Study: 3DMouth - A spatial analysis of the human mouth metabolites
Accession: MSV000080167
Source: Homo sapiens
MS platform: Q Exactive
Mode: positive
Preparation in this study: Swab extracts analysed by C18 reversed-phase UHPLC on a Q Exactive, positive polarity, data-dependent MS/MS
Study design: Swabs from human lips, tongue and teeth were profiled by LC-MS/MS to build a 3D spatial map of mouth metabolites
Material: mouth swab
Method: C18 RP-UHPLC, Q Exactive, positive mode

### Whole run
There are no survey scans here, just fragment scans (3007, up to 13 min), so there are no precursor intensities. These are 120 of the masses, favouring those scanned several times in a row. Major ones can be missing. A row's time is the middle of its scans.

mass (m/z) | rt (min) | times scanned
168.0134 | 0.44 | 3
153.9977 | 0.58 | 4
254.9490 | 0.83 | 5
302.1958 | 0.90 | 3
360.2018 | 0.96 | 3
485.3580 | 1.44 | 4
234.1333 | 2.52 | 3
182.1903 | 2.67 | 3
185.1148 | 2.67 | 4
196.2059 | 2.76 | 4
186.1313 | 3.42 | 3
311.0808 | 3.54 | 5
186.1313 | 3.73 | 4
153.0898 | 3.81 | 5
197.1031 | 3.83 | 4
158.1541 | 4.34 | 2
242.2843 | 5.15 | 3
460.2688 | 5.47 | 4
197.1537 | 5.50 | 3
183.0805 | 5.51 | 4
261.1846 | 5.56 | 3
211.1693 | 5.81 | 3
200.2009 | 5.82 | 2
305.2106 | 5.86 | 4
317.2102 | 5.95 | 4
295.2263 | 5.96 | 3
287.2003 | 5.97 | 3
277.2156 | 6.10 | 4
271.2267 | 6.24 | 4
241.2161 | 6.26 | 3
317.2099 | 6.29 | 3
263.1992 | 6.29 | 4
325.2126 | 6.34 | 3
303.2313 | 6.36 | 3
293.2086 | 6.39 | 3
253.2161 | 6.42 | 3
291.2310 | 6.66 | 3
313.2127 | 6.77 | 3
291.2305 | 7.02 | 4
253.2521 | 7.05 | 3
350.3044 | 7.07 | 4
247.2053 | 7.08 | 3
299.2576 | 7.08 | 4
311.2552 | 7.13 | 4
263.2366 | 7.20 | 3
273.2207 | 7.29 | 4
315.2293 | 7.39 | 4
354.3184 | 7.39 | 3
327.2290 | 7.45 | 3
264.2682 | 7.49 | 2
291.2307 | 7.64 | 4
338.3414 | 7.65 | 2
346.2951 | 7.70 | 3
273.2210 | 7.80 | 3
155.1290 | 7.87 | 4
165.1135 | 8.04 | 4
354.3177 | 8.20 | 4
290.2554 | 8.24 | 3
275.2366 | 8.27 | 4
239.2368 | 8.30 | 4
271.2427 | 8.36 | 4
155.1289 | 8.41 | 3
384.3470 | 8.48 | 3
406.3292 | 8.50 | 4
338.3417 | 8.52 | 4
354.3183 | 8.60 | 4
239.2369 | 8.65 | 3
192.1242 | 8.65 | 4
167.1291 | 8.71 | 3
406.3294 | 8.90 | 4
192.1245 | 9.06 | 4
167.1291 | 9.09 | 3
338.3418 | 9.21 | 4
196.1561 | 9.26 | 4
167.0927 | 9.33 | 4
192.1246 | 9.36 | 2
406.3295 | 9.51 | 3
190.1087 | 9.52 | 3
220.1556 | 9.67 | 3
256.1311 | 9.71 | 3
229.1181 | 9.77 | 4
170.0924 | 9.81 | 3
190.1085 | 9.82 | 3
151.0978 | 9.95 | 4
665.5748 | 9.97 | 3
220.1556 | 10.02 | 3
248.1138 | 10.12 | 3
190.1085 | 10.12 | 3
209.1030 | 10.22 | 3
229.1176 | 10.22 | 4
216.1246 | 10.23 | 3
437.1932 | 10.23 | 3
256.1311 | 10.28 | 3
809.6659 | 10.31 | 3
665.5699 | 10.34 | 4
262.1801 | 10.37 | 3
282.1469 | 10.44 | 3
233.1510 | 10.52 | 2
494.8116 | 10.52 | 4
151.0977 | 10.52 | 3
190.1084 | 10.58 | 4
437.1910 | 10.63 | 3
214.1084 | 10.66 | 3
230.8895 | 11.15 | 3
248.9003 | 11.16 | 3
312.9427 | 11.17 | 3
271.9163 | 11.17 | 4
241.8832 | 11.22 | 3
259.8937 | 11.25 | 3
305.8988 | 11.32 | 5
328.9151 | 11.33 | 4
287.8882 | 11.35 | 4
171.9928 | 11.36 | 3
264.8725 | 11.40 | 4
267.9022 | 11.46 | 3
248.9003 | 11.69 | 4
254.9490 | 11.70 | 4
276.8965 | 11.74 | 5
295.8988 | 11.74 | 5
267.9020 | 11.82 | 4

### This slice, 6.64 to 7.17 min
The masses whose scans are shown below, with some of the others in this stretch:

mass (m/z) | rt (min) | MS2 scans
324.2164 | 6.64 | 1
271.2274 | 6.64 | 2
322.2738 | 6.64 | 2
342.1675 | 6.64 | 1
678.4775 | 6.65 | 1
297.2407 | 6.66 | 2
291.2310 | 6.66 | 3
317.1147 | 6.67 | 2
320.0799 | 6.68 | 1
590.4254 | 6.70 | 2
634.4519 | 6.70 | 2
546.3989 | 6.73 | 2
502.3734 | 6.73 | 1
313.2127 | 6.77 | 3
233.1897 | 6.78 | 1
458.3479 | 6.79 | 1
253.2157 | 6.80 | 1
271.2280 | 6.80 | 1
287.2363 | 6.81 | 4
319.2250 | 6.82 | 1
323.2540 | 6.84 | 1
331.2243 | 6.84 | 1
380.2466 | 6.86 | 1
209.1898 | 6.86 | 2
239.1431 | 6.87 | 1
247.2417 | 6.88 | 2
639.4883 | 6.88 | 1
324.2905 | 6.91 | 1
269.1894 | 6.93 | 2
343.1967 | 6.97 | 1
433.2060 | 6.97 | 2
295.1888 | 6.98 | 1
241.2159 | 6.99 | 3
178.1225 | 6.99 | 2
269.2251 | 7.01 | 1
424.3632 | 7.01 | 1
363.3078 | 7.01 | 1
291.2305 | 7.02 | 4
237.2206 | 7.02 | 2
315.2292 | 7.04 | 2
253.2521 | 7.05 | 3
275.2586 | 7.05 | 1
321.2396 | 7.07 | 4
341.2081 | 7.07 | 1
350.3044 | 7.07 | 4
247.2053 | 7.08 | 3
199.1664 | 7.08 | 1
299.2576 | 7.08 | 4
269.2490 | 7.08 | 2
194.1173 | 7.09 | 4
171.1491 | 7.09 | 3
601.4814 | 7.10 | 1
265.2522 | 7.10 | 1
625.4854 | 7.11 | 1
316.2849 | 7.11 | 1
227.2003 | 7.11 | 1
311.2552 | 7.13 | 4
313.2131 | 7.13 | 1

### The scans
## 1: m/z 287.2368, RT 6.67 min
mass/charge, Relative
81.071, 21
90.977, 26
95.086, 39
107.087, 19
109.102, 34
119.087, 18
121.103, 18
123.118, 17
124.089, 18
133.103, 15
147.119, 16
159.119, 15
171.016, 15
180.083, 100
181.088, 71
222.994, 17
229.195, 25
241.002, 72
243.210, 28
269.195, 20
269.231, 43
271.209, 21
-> Small ions: 133.103 C10H13+, 109.102 C8H13+, 95.086 C7H11+.

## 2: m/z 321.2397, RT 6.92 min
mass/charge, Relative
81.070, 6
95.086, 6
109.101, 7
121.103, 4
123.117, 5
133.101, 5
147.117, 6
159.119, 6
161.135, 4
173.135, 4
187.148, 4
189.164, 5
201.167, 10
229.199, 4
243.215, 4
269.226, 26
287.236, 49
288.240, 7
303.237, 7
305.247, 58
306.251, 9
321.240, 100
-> Fragment formulas: 147.117 C11H15+, 109.101 C8H13+, 81.070 C6H9+. Ion formula probably C18H34NaO3+.

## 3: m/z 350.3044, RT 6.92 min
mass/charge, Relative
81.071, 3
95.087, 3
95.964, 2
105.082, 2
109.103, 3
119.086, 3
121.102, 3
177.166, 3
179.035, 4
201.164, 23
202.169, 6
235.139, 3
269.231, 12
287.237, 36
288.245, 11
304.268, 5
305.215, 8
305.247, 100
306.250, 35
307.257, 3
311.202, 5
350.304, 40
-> Mass differences fit C2H7N to 305.247. Ion formula probably C22H40NO2+. A better scan would help confirm this.

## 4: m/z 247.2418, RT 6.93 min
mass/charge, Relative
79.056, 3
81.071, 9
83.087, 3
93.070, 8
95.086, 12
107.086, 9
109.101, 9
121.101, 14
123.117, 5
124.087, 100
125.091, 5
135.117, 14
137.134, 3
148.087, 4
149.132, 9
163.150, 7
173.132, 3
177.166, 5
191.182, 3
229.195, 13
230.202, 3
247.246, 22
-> Ion formula C18H31+; adduct and structure open. A better scan would help confirm this.

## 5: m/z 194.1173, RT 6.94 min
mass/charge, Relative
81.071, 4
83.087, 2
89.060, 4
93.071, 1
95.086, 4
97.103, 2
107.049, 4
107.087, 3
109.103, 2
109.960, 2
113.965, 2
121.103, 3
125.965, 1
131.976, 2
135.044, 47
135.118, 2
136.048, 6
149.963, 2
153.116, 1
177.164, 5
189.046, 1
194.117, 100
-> Mass differences fit C3H9N to 135.044. Ion formula C11H16NO2+; adduct and structure open. A better scan would help confirm this.

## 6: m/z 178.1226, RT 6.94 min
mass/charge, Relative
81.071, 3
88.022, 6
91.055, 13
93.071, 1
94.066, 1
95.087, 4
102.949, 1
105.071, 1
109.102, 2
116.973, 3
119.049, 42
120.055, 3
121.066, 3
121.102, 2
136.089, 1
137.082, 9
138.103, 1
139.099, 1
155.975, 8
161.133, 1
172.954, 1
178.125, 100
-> Mass differences fit C3H9N to 119.049. Formula candidates: C11H16NO+ 0.50. The first would be C11H15NO as [M+H]+. Assuming C11H16NO+: assigned ions: 121.102 C9H13+, 119.049 C8H7O+, 109.102 C8H13+, 91.055 C7H7+, 81.071 C6H9+.

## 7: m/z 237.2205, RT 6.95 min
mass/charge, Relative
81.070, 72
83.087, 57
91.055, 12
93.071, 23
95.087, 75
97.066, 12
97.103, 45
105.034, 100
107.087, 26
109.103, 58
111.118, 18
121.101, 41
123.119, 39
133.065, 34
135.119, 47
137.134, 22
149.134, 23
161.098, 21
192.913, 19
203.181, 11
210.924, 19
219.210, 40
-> Mass differences fit H2O to 219.210. Small ions: 121.101 C9H13+, 111.118 C8H15+, 97.066 C6H9O+, 81.070 C6H9+.

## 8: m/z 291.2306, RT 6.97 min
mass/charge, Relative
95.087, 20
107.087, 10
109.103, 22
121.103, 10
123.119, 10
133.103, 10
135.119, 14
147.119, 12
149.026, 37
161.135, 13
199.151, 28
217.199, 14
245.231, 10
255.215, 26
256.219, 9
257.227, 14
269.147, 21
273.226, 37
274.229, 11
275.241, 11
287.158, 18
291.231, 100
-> Unknown.

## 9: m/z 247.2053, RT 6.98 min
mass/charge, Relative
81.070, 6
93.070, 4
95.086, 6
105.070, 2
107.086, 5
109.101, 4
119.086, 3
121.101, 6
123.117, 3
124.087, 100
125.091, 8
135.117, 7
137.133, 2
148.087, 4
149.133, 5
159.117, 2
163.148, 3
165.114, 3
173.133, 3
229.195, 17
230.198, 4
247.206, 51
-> Mass differences fit H2O to 229.195. Fragment formulas: 229.195 C17H25+, 135.117 C10H15+. Ion formula C17H27O+; adduct and structure open.

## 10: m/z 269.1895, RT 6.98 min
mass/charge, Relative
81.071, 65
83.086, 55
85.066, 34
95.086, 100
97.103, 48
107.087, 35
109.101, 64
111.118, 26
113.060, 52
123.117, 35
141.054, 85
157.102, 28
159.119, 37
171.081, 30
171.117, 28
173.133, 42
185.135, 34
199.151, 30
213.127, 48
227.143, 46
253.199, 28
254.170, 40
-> Mass differences fit C3H6 to 227.143, C4H8 to 213.127. Small ions: 173.133 C13H17+, 123.117 C9H15+, 109.101 C8H13+, 95.086 C7H11+, 83.086 C6H11+.

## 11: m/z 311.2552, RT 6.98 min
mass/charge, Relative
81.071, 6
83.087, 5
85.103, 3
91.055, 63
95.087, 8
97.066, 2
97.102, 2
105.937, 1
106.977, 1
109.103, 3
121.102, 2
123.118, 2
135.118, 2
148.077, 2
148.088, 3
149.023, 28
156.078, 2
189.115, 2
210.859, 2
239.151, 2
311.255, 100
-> Fragments: 109.103 C8H13+, 81.071 C6H9+. Ion formula probably C17H36NaO3+.

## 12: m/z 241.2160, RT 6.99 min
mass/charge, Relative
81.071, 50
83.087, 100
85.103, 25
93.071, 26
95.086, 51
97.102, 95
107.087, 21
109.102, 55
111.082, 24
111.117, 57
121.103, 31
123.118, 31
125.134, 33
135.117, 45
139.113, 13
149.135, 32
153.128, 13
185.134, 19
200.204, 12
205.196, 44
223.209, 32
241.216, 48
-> Mass differences fit 2 H2O to 205.196. Peaks explained: 111.117 C8H15+, 109.102 C8H13+, 97.102 C7H13+, 95.086 C7H11+. Likely formula C15H28O2 ([M+H]+, ion C15H29O2+).

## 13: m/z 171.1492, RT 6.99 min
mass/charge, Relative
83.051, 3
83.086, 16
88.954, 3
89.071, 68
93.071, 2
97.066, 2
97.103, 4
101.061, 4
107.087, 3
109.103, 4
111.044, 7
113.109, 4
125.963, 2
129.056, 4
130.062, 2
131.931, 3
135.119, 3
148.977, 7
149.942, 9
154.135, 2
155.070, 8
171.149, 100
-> Fragments: 89.071 C3H9N2O+, 83.086 C6H11+. Likely formula C9H18N2O ([M+H]+, ion C9H19N2O+).

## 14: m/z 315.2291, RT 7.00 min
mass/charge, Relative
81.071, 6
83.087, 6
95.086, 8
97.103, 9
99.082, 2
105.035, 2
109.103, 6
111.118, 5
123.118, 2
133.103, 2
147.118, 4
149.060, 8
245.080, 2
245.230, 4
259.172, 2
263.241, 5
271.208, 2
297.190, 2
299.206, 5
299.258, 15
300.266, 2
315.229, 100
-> Ion formula C19H32NaO2+; adduct and structure open. This ion alone may not settle the call.

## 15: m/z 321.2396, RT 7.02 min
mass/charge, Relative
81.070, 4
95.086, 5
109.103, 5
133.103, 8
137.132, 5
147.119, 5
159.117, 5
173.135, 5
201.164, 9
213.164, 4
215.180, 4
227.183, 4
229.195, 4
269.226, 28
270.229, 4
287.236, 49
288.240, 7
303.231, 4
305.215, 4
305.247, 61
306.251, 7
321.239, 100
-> Fragment formulas: 201.164 C15H21+, 137.132 C10H17+, 95.086 C7H11+. Ion formula probably C18H34NaO3+.

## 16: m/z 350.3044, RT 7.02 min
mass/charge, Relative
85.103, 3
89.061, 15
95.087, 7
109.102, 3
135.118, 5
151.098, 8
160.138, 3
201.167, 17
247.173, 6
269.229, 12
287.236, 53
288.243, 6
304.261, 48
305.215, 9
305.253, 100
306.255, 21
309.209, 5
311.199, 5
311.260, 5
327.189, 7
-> Assigned product ions: 135.118 C10H15+, 95.087 C7H11+. Likely formula C22H36O2 ([M+NH4]+, ion C22H40NO2+).

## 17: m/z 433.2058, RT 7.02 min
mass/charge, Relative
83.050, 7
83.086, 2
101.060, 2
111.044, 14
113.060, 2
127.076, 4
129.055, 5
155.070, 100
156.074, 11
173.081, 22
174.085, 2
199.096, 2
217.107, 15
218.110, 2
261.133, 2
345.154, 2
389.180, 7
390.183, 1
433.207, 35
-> Fragments: 173.081 C8H13O4+, 155.070 C8H11O3+. Tentatively 1,4,7,14,17,20-hexaoxacyclohexacosane-8,13,21,26-tetrone, O=C1CCCCC(=O)OCCOCCOC(=O)CCCCC(=O)OCCOCCO1 (C20H32O10, [M+H]+).
Candidates for C20H32O10 [M+H]+, with the chance of each:
  1,4,7,14,17,20-hexaoxacyclohexacosane-8,13,21,26-tetrone, O=C1CCCCC(=O)OCCOCCOC(=O)CCCCC(=O)OCCOCCO1: 0.67
  something else: 0.33

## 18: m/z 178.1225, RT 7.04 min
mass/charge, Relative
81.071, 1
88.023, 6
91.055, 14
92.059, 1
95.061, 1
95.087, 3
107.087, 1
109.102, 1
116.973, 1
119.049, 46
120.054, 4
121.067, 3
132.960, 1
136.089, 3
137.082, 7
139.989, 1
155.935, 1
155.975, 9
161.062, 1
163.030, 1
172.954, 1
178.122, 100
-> Mass differences fit C3H9N to 119.049. Ion formula C11H16NO+; adduct and structure open. A better scan would help confirm this.

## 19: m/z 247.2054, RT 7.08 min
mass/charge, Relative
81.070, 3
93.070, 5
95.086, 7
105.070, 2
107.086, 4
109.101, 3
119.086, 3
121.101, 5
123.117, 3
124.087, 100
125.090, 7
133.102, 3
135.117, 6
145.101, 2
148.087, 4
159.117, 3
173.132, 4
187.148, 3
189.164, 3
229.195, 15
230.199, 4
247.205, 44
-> Mass differences fit H2O to 229.195. Assigned ions: 229.195 C17H25+, 135.117 C10H15+, 95.086 C7H11+, 93.070 C7H9+. Ion formula C17H27O+; adduct and structure open.

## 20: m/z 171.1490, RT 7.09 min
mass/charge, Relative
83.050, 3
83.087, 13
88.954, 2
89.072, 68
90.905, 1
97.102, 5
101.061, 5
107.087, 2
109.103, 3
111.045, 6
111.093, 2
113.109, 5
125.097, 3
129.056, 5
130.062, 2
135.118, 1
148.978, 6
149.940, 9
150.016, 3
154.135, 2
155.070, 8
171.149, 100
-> Peaks explained: 125.097 C8H13O+, 97.102 C7H13+, 83.050 C5H7O+. Likely formula C9H18N2O ([M+H]+, ion C9H19N2O+).

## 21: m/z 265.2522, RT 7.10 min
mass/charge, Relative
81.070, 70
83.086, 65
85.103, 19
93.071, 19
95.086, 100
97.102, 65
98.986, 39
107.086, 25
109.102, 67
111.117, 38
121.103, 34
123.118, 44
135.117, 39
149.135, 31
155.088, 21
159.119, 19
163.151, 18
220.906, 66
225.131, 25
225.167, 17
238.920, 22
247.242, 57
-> Mass differences fit H2O to 247.242. Small ions: 109.102 C8H13+, 97.102 C7H13+, 95.086 C7H11+, 83.086 C6H11+, 81.070 C6H9+. Formula candidates: C18H33O+ 0.90.

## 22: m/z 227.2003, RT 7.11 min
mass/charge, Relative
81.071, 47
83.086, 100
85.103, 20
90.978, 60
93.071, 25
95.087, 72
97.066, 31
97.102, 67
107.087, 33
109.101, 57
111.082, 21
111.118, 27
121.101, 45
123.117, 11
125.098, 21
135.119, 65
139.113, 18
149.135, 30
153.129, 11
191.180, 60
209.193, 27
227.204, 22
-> Mass differences fit 2 H2O to 191.180. Ion formula C14H27O2+; adduct and structure open. A better scan would help confirm this.

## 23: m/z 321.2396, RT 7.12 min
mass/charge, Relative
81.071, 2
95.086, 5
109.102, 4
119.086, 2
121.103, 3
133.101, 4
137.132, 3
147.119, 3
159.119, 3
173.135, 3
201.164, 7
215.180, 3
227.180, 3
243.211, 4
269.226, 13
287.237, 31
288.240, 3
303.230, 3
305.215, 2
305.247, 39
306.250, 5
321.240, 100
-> Assigned product ions: 243.211 C18H27+, 201.164 C15H21+, 133.101 C10H13+, 95.086 C7H11+. Ion formula probably C18H34NaO3+.

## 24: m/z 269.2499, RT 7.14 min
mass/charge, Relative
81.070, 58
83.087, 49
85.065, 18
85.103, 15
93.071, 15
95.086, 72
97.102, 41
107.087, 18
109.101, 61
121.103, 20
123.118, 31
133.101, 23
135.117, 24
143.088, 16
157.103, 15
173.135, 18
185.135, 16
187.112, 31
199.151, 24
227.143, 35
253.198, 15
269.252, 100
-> Small ions: 97.102 C7H13+, 95.086 C7H11+, 85.065 C5H9O+, 81.070 C6H9+.

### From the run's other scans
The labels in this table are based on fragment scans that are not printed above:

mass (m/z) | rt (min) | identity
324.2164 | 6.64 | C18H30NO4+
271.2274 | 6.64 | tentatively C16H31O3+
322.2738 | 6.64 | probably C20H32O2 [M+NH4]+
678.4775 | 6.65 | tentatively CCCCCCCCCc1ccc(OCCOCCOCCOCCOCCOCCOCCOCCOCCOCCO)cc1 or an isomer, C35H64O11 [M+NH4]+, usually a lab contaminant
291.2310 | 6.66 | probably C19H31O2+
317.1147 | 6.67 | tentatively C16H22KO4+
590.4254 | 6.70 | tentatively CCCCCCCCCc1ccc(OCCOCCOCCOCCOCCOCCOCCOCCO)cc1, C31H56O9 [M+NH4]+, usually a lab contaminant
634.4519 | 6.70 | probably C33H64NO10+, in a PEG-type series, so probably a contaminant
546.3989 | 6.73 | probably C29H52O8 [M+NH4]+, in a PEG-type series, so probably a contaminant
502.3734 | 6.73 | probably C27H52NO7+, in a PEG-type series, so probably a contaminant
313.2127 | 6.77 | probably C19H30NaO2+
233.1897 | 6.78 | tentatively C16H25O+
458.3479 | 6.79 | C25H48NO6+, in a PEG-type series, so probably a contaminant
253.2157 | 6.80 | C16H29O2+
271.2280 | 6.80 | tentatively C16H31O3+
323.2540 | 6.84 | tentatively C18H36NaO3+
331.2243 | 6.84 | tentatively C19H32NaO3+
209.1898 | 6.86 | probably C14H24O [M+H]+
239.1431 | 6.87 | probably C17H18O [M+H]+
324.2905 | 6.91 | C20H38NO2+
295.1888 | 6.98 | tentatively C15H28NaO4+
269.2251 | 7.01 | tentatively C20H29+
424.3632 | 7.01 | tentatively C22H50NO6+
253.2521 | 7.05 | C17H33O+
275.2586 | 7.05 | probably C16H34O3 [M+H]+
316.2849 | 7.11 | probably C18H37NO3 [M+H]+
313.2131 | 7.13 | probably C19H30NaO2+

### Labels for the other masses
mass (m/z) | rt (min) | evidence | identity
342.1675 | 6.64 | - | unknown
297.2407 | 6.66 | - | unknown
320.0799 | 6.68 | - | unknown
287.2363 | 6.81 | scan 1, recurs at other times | unknown (perhaps background, or a peak's tail)
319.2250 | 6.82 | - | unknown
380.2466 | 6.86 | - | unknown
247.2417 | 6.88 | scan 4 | probably C18H31+
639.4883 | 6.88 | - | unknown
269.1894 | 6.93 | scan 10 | unknown
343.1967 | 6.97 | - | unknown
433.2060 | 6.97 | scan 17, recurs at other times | tentatively 1,4,7,14,17,20-hexaoxacyclohexacosane-8,13,21,26-tetrone, C20H32O10 [M+H]+, usually a lab contaminant (perhaps background, or a peak's tail)
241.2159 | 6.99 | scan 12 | probably C15H28O2 [M+H]+
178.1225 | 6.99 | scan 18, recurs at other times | probably C11H16NO+ (perhaps background, or a peak's tail)
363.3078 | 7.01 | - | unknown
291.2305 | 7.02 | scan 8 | unknown
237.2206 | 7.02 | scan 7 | unknown
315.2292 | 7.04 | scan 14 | probably C19H32NaO2+
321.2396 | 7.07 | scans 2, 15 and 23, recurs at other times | tentatively C18H34NaO3+ (perhaps background, or a peak's tail)
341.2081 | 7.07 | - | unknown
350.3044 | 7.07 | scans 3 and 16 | probably C22H36O2 [M+NH4]+
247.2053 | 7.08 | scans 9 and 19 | probably C17H27O+
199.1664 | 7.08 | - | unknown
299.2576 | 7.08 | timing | probably [M+H-NH3]+ of the molecule that gives 316.2849 (C18H37NO3)
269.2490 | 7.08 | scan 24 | unknown
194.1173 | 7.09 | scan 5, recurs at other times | probably C11H16NO2+ (perhaps background, or a peak's tail)
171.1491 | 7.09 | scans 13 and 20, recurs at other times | probably C9H18N2O [M+H]+ (perhaps background, or a peak's tail)
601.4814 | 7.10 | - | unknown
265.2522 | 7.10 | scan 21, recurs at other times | unknown (perhaps background, or a peak's tail)
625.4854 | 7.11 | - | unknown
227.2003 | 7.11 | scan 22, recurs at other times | probably C14H27O2+ (perhaps background, or a peak's tail)
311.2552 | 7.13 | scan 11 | tentatively C17H36NaO3+

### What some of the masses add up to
- At 7.11 min, 2 masses probably come from one molecule, C18H37NO3: 316.2849 [M+H]+ and 299.2576 [M+H-NH3]+.